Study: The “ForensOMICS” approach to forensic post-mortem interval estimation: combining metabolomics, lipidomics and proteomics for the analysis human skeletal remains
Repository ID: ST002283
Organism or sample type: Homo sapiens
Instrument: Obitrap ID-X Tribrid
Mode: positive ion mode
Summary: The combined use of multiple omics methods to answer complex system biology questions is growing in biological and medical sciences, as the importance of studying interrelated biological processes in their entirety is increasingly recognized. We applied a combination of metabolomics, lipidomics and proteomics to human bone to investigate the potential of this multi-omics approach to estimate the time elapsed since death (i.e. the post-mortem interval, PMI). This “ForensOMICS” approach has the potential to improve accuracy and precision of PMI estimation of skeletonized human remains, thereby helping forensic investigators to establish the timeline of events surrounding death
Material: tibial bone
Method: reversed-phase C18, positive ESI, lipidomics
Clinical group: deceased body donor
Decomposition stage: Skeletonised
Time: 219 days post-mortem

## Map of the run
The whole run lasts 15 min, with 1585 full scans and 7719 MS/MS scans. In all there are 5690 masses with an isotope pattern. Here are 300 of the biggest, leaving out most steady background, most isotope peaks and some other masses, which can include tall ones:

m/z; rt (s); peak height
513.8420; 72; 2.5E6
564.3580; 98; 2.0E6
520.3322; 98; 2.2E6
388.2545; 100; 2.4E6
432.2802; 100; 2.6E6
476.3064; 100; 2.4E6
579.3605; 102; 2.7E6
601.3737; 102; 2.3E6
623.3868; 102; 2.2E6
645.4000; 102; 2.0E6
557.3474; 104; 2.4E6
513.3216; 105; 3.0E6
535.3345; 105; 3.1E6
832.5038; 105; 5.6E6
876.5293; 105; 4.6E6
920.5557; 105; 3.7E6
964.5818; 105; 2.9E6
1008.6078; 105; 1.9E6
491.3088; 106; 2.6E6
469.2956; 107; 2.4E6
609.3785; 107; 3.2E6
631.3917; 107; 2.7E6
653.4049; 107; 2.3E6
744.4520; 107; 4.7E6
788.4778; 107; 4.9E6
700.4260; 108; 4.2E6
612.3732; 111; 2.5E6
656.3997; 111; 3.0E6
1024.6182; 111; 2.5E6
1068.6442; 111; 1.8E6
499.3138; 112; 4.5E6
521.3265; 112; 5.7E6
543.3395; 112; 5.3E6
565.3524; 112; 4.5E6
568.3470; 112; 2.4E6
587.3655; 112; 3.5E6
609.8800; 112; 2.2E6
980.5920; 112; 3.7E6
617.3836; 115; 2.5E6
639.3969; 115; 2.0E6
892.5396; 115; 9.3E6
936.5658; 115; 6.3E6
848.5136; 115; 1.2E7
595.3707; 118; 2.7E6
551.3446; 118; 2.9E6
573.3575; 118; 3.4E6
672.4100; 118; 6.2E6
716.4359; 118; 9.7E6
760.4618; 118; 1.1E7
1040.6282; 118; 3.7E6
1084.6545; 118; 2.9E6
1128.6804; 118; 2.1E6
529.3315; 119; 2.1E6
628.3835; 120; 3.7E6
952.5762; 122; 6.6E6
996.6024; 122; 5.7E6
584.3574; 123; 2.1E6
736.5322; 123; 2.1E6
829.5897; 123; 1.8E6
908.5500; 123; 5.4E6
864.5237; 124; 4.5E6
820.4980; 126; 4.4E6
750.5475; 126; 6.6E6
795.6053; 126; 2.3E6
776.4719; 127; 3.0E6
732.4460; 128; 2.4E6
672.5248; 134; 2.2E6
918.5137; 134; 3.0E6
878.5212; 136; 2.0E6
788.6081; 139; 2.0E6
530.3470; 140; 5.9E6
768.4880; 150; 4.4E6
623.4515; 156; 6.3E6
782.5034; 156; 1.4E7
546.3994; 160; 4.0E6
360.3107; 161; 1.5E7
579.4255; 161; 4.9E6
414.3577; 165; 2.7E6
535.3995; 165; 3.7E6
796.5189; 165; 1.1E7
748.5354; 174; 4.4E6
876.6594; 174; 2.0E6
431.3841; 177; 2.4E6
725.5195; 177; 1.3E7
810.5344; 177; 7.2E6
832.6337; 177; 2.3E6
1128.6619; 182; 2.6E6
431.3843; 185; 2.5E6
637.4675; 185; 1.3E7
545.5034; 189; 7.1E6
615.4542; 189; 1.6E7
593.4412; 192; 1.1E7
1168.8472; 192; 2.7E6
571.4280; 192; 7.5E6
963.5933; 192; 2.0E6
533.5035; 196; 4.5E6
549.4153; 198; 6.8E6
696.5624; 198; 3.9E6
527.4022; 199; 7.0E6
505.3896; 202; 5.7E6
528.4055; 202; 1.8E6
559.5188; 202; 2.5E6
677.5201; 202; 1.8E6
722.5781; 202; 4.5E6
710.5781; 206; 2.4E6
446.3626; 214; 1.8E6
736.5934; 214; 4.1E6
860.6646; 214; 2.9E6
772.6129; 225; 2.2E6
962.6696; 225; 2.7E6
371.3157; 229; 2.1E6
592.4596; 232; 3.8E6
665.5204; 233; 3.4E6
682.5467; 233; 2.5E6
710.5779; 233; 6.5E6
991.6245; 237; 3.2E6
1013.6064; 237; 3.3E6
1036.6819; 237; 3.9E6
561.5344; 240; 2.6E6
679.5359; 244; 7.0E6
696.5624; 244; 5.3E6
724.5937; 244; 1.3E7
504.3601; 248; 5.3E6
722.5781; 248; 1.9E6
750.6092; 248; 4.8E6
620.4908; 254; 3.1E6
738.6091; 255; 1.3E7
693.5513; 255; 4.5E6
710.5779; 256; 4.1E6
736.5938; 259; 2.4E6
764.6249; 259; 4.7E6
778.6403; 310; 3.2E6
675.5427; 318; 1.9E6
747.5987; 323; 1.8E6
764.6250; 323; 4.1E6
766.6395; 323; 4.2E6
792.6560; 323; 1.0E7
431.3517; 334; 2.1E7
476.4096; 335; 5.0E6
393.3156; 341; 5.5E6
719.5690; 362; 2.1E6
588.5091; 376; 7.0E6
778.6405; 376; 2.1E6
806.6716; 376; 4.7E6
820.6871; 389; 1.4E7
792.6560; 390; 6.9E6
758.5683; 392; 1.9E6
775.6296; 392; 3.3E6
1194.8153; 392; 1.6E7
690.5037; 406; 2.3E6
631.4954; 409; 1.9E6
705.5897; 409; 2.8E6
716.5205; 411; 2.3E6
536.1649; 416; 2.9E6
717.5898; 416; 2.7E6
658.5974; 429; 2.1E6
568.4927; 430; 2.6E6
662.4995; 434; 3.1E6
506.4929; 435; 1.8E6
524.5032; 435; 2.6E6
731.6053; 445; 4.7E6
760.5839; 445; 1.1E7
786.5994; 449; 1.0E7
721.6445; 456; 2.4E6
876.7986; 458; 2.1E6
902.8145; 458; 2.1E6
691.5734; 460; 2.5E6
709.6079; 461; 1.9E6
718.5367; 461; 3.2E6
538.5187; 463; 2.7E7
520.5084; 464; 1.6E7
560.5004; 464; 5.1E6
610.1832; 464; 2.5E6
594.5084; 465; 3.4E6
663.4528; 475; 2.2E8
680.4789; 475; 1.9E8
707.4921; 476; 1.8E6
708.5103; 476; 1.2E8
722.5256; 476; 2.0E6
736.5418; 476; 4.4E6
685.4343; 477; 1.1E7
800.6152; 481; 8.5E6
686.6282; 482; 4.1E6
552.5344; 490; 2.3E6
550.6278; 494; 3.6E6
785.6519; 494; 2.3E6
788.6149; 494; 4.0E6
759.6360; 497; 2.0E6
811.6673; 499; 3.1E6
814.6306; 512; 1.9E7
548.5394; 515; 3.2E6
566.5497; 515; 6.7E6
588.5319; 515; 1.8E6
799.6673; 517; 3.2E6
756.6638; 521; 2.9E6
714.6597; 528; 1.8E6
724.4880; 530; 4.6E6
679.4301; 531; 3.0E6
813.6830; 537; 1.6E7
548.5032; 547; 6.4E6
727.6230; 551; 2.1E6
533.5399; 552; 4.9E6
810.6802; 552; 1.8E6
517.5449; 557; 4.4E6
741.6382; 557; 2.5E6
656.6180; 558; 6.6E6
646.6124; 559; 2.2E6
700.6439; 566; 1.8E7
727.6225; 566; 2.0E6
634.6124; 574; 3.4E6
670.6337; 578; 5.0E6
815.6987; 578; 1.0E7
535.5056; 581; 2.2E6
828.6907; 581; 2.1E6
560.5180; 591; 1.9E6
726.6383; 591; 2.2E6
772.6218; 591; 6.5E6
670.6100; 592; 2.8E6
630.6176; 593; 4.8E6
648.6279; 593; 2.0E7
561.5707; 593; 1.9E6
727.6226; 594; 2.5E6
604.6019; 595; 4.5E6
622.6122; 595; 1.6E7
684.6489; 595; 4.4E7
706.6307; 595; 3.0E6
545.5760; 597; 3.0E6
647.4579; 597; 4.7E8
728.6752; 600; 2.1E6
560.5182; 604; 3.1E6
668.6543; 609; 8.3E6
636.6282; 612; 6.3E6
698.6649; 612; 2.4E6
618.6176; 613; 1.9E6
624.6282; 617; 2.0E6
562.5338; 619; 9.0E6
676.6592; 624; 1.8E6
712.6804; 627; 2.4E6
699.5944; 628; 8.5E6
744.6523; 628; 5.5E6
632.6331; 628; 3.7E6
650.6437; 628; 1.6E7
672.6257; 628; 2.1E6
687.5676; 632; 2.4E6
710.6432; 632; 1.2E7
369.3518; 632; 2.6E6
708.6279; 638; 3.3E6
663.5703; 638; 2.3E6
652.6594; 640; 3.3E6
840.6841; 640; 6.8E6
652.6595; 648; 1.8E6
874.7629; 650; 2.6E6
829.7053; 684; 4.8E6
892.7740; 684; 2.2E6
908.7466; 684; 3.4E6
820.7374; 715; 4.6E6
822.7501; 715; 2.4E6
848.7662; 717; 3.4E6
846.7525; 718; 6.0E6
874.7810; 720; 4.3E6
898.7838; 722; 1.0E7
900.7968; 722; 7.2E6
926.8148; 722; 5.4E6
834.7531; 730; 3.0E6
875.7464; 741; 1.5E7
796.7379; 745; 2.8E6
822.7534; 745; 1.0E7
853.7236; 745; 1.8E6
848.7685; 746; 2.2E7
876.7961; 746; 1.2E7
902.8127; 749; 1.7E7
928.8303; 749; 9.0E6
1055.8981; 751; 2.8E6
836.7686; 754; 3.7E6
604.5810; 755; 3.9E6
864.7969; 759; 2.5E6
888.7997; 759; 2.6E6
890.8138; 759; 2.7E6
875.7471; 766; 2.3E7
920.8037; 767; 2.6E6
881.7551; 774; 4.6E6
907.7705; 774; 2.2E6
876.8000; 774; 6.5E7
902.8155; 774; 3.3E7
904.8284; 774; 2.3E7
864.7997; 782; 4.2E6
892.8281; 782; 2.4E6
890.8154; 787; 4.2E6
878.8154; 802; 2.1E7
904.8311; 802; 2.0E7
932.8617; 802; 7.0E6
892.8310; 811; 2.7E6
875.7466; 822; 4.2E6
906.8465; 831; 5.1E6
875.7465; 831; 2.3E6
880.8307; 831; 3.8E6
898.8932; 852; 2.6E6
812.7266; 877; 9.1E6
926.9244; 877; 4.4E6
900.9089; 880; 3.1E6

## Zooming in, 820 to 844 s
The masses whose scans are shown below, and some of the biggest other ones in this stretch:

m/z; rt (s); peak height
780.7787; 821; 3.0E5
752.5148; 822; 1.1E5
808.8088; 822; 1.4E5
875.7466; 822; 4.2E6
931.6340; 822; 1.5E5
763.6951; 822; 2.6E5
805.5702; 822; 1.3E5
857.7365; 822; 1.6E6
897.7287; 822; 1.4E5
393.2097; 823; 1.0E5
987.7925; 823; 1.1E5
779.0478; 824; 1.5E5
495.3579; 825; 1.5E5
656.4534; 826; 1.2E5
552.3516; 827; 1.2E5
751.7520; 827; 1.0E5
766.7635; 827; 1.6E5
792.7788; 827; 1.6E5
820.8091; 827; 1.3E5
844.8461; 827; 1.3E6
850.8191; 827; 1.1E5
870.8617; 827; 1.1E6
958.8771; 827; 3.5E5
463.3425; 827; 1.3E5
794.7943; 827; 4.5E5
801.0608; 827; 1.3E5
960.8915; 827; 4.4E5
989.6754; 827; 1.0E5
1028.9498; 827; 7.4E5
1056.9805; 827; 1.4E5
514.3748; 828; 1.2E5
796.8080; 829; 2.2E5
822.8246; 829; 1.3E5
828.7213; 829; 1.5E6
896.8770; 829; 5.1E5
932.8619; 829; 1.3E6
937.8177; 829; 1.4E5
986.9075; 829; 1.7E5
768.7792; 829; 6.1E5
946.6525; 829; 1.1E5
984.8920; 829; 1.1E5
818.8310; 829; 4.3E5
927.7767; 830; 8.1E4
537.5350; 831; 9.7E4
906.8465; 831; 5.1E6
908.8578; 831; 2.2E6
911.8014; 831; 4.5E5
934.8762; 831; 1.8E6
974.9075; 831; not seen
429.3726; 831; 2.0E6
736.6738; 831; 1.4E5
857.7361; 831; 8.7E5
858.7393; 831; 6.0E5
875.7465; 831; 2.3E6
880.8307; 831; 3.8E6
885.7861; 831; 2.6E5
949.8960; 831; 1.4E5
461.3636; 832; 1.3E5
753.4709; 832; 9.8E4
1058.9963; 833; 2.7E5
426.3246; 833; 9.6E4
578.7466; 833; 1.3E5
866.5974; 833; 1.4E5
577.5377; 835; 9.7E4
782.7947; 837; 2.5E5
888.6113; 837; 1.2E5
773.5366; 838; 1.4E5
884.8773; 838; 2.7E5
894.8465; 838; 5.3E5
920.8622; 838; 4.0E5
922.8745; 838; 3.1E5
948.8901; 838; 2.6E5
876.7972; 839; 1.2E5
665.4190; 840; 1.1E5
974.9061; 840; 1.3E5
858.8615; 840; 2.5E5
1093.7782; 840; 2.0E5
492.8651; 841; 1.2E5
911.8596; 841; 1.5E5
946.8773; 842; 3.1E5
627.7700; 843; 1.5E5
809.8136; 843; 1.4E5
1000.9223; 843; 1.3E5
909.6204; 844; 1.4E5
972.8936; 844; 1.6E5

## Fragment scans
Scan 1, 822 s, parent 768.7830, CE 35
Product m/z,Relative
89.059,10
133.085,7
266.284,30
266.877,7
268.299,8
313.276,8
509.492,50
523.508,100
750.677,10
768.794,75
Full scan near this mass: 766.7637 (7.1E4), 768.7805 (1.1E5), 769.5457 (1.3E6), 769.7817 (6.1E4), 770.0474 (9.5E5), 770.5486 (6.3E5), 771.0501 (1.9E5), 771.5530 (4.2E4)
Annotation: Tentative composition C49H102NO4+. Some main peaks are unassigned, so the spectrum may be mixed.

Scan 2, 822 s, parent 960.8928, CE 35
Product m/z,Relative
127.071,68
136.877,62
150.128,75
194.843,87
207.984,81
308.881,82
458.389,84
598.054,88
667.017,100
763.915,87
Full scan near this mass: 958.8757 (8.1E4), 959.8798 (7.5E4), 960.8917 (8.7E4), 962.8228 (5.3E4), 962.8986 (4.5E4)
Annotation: Tentative composition C61H118NO6+. Some main peaks are unassigned, so the spectrum may be mixed.

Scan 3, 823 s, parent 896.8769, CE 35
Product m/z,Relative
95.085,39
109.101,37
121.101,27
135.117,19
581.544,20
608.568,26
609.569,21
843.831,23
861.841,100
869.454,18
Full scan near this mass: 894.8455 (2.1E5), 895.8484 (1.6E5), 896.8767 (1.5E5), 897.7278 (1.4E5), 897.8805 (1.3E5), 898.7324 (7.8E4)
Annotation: Neutral losses: H2O + NH3 to 861.841. Fragments with one fitting formula: 135.117 C10H15+, 121.101 C9H13+, 109.101 C8H13+, 95.085 C7H11+.

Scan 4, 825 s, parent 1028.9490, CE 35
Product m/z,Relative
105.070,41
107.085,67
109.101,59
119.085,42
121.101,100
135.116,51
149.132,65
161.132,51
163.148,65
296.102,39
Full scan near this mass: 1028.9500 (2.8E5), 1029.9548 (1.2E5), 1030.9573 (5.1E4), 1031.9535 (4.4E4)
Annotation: Fragments with one fitting formula: 163.148 C12H19+, 161.132 C12H17+, 149.132 C11H17+, 135.116 C10H15+, 121.101 C9H13+, 119.085 C9H11+, 109.101 C8H13+, 107.085 C8H11+, 105.070 C8H9+.

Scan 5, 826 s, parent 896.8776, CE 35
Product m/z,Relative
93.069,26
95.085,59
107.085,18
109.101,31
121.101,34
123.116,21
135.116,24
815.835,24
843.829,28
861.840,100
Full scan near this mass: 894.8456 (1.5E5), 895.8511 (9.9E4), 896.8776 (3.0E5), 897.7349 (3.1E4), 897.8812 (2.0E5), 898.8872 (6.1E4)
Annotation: Tentative composition C60H114NO3+.
Peak formulas, by exact mass: 93.069 C7H9+ | 95.085 C7H11+ | 107.085 C8H11+ | 109.101 C8H13+ | 121.101 C9H13+ | 123.116 C9H15+ | 135.116 C10H15+ | 815.835 C59H107+ | 843.829 C60H107O+ | 861.840 C60H109O2+

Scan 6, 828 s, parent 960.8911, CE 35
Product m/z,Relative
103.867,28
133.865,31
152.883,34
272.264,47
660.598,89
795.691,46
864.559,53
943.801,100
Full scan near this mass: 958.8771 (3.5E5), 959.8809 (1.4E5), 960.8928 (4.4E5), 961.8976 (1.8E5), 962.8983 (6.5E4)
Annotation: Composition C61H118NO6+; not identified further. A better scan would help confirm this. Some main peaks are unassigned, so the spectrum may be mixed.

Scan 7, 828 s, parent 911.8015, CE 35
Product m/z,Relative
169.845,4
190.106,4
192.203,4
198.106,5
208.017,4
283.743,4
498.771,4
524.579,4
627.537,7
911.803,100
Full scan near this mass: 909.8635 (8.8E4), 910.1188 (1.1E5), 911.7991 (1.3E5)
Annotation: Tentative composition C59H107O6+. A better scan would help confirm this.

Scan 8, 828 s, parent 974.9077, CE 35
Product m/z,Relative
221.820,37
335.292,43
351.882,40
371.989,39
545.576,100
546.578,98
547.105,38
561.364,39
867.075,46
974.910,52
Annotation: Composition C62H120NO6+; not identified further. A better scan would help confirm this.

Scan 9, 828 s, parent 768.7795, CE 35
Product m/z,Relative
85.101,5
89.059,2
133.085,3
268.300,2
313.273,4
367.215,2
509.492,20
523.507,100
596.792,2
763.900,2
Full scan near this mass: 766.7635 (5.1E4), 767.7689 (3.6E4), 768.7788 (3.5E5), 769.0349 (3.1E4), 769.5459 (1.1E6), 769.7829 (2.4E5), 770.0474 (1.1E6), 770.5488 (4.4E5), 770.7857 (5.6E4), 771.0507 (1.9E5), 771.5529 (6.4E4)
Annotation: Tentative composition C49H102NO4+. Some main peaks are unassigned, so the spectrum may be mixed.

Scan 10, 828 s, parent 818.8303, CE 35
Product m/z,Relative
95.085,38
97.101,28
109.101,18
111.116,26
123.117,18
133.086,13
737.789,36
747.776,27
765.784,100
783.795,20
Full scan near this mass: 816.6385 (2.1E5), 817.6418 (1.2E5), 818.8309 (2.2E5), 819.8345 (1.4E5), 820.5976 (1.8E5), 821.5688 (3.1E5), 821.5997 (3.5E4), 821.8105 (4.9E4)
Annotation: Likely formula C54H104O3 ([M+NH4]+, ion C54H108NO3+).
Peak formulas, by exact mass: 95.085 C7H11+ | 97.101 C7H13+ | 109.101 C8H13+ | 111.116 C8H15+ | 123.117 C9H15+ | 737.789 C53H101+ | 765.784 C54H101O+ | 783.795 C54H103O2+

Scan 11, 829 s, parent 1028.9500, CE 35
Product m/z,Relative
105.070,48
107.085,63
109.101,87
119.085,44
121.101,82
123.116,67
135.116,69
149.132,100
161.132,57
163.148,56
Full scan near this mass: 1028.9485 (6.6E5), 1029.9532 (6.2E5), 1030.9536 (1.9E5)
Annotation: Fragments with one fitting formula: 163.148 C12H19+, 161.132 C12H17+, 149.132 C11H17+, 135.116 C10H15+, 123.116 C9H15+, 121.101 C9H13+, 119.085 C9H11+, 109.101 C8H13+, 107.085 C8H11+, 105.070 C8H9+.

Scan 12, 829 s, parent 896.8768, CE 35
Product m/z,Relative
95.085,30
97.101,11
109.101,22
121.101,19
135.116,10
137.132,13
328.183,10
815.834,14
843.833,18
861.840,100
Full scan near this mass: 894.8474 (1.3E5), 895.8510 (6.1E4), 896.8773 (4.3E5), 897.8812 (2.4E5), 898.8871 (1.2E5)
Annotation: Neutral losses: H2O + NH3 to 861.840. Fragments with one fitting formula: 137.132 C10H17+, 135.116 C10H15+, 121.101 C9H13+, 109.101 C8H13+, 97.101 C7H13+, 95.085 C7H11+.

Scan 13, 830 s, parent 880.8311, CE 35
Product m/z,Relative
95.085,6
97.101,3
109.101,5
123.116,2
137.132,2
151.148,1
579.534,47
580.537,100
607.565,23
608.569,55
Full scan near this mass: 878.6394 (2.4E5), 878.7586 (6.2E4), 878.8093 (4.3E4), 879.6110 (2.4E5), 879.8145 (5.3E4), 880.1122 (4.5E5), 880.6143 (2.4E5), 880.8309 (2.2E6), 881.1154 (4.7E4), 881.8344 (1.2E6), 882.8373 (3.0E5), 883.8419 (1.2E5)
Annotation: triacylglycerol; TG 52:0; C55H106O6; [M+NH4]+.
Peak formulas, by exact mass: 95.085 C7H11+ | 109.101 C8H13+ | 579.534 C37H71O4+ | 607.565 C39H75O4+

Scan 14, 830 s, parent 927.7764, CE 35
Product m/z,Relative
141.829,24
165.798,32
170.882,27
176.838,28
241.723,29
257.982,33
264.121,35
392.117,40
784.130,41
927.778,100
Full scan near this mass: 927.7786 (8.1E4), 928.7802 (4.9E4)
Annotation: Composition C57H108KO6+; not identified further. This ion alone may not settle the call. Some main peaks are unassigned, so the spectrum may be mixed.

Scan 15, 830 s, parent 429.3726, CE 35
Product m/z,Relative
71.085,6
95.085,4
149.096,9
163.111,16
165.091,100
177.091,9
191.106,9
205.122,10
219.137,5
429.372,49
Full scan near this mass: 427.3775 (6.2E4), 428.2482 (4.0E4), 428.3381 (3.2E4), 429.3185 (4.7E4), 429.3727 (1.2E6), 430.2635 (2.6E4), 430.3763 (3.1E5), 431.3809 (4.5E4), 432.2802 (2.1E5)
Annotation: Composition C29H49O2+; not identified further.
Peak formulas, by exact mass: 71.085 C5H11+ | 95.085 C7H11+ | 149.096 C10H13O+ | 163.111 C11H15O+ | 165.091 C10H13O2+ | 177.091 C11H13O2+ | 191.106 C12H15O2+ | 205.122 C13H17O2+ | 219.137 C14H19O2+ | 429.372 precursor

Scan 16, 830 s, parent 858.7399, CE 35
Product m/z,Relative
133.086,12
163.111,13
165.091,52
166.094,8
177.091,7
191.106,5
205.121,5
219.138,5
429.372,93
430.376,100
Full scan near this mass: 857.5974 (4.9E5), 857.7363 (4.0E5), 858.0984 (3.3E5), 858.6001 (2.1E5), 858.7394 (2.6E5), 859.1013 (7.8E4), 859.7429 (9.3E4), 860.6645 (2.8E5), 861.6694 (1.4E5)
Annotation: Fragments with one fitting formula: 165.091 C10H13O2+, 163.111 C11H15O+. The spectrum may be mixed.

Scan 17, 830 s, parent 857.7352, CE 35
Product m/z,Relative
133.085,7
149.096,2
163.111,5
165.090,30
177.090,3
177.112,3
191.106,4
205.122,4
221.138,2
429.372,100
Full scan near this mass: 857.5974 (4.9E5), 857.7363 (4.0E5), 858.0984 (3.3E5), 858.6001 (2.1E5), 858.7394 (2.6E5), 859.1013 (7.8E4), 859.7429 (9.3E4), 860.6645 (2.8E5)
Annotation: Composition C58H97O4+; not identified further. Class: Prenol lipids. This ion alone may not settle the call.
Peak formulas, by exact mass: 163.111 C11H15O+ | 165.090 C10H13O2+ | 205.122 C13H17O2+ | 429.372 C29H49O2+

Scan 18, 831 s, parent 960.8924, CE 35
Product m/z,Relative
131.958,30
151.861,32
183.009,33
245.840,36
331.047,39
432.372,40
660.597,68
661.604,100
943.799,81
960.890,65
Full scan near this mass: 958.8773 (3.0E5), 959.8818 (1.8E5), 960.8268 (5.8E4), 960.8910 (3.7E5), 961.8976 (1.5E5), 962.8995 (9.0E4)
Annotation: Tentative composition C61H118NO6+.

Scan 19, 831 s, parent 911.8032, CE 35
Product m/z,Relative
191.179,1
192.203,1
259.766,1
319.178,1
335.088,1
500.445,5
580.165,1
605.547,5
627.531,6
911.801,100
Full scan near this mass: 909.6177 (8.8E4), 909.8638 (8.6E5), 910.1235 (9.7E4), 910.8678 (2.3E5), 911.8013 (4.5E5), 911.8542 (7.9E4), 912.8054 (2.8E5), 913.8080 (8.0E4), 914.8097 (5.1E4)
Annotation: Comes out with scan 14, and together they fit one molecule, C57H108O6, as [M+K]+ there and [M+Na]+ here. The ion is then C57H108NaO6+.

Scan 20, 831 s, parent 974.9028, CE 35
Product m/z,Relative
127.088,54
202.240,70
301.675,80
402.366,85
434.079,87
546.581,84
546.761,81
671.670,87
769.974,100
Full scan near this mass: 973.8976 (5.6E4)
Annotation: Tentative composition C62H118NO6+. The selected precursor is its M+2 isotope peak.

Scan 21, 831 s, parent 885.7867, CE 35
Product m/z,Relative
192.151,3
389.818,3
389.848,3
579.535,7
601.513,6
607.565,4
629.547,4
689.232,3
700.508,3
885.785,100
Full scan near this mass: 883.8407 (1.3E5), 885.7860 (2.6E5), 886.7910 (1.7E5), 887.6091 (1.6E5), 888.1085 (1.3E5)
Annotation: Appears at about the same time as scan 13, and the two masses fit one molecule, C55H106O6, as [M+NH4]+ there and [M+Na]+ here. So this ion is probably C55H106NaO6+.

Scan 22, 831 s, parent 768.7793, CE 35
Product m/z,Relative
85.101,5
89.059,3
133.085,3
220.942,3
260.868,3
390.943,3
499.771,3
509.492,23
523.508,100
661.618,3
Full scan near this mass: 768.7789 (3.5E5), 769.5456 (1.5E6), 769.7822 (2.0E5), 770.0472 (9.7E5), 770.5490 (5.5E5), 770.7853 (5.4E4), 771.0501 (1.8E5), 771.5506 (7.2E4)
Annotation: Tentative composition C49H102NO4+. Some main peaks are unassigned, so the spectrum may be mixed.

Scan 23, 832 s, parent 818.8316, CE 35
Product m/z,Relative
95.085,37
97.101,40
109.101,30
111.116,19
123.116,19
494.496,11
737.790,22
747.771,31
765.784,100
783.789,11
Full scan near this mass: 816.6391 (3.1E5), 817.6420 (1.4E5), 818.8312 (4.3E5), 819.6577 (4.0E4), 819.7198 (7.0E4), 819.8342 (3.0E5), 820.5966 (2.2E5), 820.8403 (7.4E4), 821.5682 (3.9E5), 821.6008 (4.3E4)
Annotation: Likely formula C54H104O3 ([M+NH4]+, ion C54H108NO3+).
Peak formulas, by exact mass: 95.085 C7H11+ | 97.101 C7H13+ | 109.101 C8H13+ | 111.116 C8H15+ | 123.116 C9H15+ | 747.771 C54H99+ | 765.784 C54H101O+

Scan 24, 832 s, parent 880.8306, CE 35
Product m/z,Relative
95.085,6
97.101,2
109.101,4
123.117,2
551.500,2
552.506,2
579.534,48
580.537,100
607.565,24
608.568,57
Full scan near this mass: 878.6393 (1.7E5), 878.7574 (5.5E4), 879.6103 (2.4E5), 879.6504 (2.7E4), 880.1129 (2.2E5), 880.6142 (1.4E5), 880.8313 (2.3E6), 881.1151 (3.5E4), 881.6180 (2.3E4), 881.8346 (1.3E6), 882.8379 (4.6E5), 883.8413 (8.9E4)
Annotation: triacylglycerol; TG 52:0; C55H106O6; [M+NH4]+. Only the total of carbons and double bonds is known.
Peak formulas, by exact mass: 95.085 C7H11+ | 579.534 C37H71O4+ | 607.565 C39H75O4+

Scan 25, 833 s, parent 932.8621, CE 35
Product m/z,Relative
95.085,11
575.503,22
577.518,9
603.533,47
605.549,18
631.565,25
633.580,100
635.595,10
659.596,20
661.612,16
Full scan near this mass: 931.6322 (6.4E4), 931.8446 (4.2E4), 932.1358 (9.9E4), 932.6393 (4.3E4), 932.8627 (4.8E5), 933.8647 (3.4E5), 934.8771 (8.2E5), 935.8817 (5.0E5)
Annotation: Level 3: TG 56:2 | C59H110O6 | [M+NH4]+.
Peak formulas, by exact mass: 95.085 C7H11+ | 575.503 C37H67O4+ | 577.518 C37H69O4+ | 603.533 C39H71O4+ | 605.549 C39H73O4+ | 631.565 C41H75O4+ | 633.580 C41H77O4+ | 635.595 C41H79O4+ | 659.596 C43H79O4+ | 661.612 C43H81O4+

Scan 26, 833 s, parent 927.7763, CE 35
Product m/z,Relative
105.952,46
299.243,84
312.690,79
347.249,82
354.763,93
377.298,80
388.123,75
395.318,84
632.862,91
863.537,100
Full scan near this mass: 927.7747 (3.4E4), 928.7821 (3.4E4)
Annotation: Tentative composition C57H108KO6+. This ion alone may not settle the call. Some main peaks are unassigned, so the spectrum may be mixed.

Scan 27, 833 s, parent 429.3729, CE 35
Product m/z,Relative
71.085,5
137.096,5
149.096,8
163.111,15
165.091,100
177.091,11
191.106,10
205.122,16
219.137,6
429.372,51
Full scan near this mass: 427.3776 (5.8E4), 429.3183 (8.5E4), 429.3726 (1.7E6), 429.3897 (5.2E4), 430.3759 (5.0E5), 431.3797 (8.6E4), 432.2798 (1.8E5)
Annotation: Composition C29H49O2+; not identified further.
Peak formulas, by exact mass: 71.085 C5H11+ | 137.096 C9H13O+ | 149.096 C10H13O+ | 163.111 C11H15O+ | 165.091 C10H13O2+ | 177.091 C11H13O2+ | 191.106 C12H15O2+ | 205.122 C13H17O2+ | 219.137 C14H19O2+ | 429.372 precursor

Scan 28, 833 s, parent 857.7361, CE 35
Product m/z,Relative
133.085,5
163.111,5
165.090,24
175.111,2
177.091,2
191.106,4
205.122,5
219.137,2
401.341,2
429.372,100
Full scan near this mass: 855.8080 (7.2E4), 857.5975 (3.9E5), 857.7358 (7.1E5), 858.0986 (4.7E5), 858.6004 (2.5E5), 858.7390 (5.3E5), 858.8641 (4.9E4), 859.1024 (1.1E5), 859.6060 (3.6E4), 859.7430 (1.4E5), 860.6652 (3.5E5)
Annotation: Composition C58H97O4+; not identified further. This ion alone may not settle the call.
Peak formulas, by exact mass: 163.111 C11H15O+ | 165.090 C10H13O2+ | 205.122 C13H17O2+ | 429.372 C29H49O2+

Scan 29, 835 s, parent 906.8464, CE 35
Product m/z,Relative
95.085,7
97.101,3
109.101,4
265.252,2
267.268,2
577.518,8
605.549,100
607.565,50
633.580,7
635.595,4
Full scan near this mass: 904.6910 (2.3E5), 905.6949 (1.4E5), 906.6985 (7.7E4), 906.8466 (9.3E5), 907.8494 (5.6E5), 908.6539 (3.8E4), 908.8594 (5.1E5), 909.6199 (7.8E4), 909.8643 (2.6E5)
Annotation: Comes out with scan 14, and together they fit one molecule, C57H108O6, as [M+K]+ there and [M+NH4]+ here. Level 3: TG 54:1 | C57H108O6 | [M+NH4]+.
Peak formulas, by exact mass: 95.085 C7H11+ | 109.101 C8H13+ | 577.518 C37H69O4+ | 605.549 C39H73O4+ | 607.565 C39H75O4+ | 633.580 C41H77O4+

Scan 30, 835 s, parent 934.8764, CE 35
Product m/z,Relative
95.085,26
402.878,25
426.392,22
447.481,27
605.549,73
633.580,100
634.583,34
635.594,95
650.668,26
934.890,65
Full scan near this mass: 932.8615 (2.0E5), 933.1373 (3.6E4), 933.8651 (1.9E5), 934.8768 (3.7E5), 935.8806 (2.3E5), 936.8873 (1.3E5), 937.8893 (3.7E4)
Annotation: Composition C59H116NO6+; not identified further.
Peak formulas, by exact mass: 95.085 C7H11+ | 426.392 C26H52NO3+ | 605.549 C39H73O4+ | 633.580 C41H77O4+ | 635.594 C41H79O4+

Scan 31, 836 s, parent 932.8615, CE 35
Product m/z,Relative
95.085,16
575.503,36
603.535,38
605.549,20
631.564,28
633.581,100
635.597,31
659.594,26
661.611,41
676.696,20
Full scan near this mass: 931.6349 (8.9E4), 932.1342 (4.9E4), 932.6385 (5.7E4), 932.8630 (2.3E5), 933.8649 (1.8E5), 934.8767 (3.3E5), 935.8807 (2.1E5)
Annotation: [M+NH4]+ of TG 56:2, C59H110O6 (rule-based lipid annotation). Sum composition; the individual chains are not resolved.
Peak formulas, by exact mass: 95.085 C7H11+ | 575.503 C37H67O4+ | 605.549 C39H73O4+ | 631.564 C41H75O4+ | 633.581 C41H77O4+ | 635.597 C41H79O4+ | 659.594 C43H79O4+ | 661.611 C43H81O4+ | 676.696 C45H90NO2+

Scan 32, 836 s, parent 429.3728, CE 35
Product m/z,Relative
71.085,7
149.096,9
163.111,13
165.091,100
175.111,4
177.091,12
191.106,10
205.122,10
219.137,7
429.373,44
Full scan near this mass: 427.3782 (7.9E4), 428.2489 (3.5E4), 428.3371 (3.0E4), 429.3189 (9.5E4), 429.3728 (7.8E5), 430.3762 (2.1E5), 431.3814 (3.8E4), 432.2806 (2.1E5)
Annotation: Composition C29H49O2+; not identified further.
Peak formulas, by exact mass: 71.085 C5H11+ | 149.096 C10H13O+ | 163.111 C11H15O+ | 165.091 C10H13O2+ | 175.111 C12H15O+ | 177.091 C11H13O2+ | 191.106 C12H15O2+ | 205.122 C13H17O2+ | 219.137 C14H19O2+ | 429.373 precursor
Structure candidates, most likely first: 0.12 Cc1c(C)c2c(c(C)c1O)C=CC(C)(CCCC(C)CCCC(C)CCCC(C)C)O2 as [M+H]+ | 0.09 Tocopherylquinone, CC1=C(C)C(=O)C(CCC(C)(O)CCCC(C)CCCC(C)CCCC(C)C)=C(C)C1=O as [M+H-H2O]+ | 0.04 Cc1c(C)c2c(c(C)c1O)CCC(C)(CCCC(C)CCCC(C)CCCC(C)(C)O)O2 as [M+H-H2O]+ | 0.03 13-hydroxy-alpha-tocopherol, Cc1c(C)c2c(c(C)c1O)CCC(C)(CCCC(C)CCCC(C)CCCC(C)CO)O2 as [M+H-H2O]+ | 0.72 not listed

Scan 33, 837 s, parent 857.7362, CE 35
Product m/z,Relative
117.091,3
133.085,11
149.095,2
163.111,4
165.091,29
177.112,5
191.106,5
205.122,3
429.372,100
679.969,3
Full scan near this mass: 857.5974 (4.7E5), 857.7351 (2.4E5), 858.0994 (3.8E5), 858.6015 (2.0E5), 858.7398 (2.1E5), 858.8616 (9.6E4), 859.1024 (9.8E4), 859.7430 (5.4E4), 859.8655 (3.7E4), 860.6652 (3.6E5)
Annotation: Composition C58H97O4+; not identified further. This ion alone may not settle the call.
Peak formulas, by exact mass: 165.091 C10H13O2+ | 191.106 C12H15O2+ | 429.372 C29H49O2+

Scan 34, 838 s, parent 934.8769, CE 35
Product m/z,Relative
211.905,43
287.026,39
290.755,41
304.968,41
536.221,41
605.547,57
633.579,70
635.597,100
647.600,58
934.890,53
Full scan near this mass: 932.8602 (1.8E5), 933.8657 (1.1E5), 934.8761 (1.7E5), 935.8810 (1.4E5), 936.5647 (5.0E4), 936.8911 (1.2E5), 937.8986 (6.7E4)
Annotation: Lipid: TG 56:1 (C59H112O6, [M+NH4]+). Sum composition; the individual chains are not resolved.
Peak formulas, by exact mass: 605.547 C39H73O4+ | 633.579 C41H77O4+ | 635.597 C41H79O4+

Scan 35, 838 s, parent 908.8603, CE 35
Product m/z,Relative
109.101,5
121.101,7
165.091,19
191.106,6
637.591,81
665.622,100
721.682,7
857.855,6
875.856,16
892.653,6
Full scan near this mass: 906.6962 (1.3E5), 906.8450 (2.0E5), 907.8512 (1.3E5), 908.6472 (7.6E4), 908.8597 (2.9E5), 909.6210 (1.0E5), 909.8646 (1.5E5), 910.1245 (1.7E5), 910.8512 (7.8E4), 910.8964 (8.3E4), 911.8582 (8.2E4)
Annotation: Fragments with one fitting formula: 165.091 C10H13O2+, 121.101 C9H13+, 109.101 C8H13+.

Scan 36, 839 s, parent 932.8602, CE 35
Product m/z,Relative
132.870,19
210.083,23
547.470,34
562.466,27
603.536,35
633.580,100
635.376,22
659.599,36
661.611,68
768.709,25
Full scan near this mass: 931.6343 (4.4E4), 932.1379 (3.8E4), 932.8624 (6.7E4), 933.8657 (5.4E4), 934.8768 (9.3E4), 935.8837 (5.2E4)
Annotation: Level 3: TG 56:2 | C59H110O6 | [M+NH4]+.
Peak formulas, by exact mass: 547.470 C35H63O4+ | 633.580 C41H77O4+ | 661.611 C43H81O4+

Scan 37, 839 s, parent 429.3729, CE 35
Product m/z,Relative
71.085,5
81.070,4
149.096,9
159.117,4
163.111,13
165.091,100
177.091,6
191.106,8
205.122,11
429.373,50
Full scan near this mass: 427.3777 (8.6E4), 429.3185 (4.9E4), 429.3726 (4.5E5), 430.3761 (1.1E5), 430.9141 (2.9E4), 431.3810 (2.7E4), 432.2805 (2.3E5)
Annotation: Composition C29H49O2+; not identified further.
Peak formulas, by exact mass: 71.085 C5H11+ | 81.070 C6H9+ | 149.096 C10H13O+ | 159.117 C12H15+ | 163.111 C11H15O+ | 165.091 C10H13O2+ | 177.091 C11H13O2+ | 191.106 C12H15O2+ | 205.122 C13H17O2+ | 429.373 precursor
Structure candidates for C29H48O2 [M+H]+, most likely first: 0.26 Cc1c(C)c2c(c(C)c1O)CCC(C)(C=CCC(C)CCCC(C)CCCC(C)C)O2 | 0.74 not listed

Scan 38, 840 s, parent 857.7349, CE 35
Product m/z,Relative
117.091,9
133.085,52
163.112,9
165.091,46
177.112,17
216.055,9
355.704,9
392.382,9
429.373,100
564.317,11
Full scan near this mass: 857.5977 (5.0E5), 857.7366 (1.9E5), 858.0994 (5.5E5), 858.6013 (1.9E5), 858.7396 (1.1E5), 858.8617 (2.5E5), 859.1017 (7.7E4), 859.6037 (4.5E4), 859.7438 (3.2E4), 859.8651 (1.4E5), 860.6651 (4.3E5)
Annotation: The ion at 429.373 would be the monomer if this is a proton-bound dimer. Fragments with one fitting formula: 165.091 C10H13O2+, 163.112 C11H15O+, 117.091 C6H13O2+. The spectrum may be mixed.

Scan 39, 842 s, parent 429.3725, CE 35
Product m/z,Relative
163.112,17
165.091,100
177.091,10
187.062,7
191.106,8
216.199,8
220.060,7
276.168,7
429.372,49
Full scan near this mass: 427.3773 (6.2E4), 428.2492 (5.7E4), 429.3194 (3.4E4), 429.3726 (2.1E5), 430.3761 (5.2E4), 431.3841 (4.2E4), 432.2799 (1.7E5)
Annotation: Tentative composition C29H49O2+.
Peak formulas, by exact mass: 163.112 C11H15O+ | 165.091 C10H13O2+ | 177.091 C11H13O2+ | 191.106 C12H15O2+ | 429.372 precursor

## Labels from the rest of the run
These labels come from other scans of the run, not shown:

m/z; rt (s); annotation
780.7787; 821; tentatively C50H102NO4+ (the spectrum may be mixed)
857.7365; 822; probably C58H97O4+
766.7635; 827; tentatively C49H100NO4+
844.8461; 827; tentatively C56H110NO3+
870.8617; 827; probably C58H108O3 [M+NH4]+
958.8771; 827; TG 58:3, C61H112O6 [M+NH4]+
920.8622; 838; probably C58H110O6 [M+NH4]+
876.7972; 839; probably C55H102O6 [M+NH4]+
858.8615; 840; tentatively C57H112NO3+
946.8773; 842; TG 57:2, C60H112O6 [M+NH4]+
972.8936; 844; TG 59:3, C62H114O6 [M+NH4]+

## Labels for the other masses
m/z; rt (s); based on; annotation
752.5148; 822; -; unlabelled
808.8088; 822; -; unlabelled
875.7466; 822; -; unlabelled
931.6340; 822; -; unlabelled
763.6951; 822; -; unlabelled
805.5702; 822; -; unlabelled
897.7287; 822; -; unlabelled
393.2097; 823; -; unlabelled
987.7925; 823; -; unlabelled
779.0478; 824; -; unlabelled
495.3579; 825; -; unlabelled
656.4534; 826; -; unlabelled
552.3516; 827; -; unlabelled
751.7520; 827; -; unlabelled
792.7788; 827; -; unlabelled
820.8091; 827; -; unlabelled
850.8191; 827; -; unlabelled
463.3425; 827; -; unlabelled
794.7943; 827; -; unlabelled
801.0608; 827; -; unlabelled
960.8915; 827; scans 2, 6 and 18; tentatively C61H118NO6+ (the spectrum may be mixed)
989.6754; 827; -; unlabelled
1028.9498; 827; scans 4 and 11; unlabelled
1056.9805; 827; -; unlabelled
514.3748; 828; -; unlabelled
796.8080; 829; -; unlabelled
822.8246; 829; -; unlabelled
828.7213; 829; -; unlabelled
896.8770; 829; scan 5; tentatively C60H114NO3+
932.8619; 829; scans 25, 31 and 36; TG 56:2, C59H110O6 [M+NH4]+
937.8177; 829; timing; probably [M+Na]+ of the molecule that gives 932.8619 (TG 56:2)
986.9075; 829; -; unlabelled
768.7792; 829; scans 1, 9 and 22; tentatively C49H102NO4+ (the spectrum may be mixed)
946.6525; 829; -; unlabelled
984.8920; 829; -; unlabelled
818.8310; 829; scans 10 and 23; probably C54H104O3 [M+NH4]+
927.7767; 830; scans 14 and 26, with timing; probably [M+K]+ of the molecule that gives 906.8465 (TG 54:1)
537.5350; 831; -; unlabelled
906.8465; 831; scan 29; TG 54:1, C57H108O6 [M+NH4]+
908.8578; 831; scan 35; unlabelled
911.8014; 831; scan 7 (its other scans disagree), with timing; tentatively C59H107O6+, though it may just be [M+Na]+ of the molecule that gives 906.8465 (TG 54:1)
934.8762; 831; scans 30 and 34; TG 56:1, C59H112O6 [M+NH4]+
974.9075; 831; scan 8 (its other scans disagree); probably C62H120NO6+ (not in the survey scan, so doubtful)
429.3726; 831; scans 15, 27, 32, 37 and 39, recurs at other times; C29H49O2+ (perhaps background, or a peak's tail)
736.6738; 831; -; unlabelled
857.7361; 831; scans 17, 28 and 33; probably C58H97O4+
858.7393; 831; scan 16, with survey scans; probably an isotope peak of 857.7361
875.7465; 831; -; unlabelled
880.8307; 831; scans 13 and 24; TG 52:0, C55H106O6 [M+NH4]+
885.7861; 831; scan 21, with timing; probably [M+Na]+ of the molecule that gives 880.8307 (TG 52:0)
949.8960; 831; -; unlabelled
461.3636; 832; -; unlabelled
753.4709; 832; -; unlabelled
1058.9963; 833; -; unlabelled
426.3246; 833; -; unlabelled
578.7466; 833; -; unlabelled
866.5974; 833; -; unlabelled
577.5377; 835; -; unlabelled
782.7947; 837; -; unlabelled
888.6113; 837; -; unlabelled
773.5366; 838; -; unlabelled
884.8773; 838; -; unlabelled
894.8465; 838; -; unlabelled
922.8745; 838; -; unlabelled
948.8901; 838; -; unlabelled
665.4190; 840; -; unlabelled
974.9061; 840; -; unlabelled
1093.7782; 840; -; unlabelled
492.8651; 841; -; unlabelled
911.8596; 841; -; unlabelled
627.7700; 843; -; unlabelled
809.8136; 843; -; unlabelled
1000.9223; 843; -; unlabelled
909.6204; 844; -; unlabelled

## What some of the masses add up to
- At 829 s, 2 masses probably come from one molecule, TG 56:2 (C59H110O6): 932.8619 [M+NH4]+ and 937.8177 [M+Na]+.
- At 831 s, 2 masses probably come from one molecule, TG 54:1 (C57H108O6): 906.8465 [M+NH4]+ and 927.7767 [M+K]+.
- At 831 s, 2 masses probably come from one molecule, TG 52:0 (C55H106O6): 880.8307 [M+NH4]+ and 885.7861 [M+Na]+.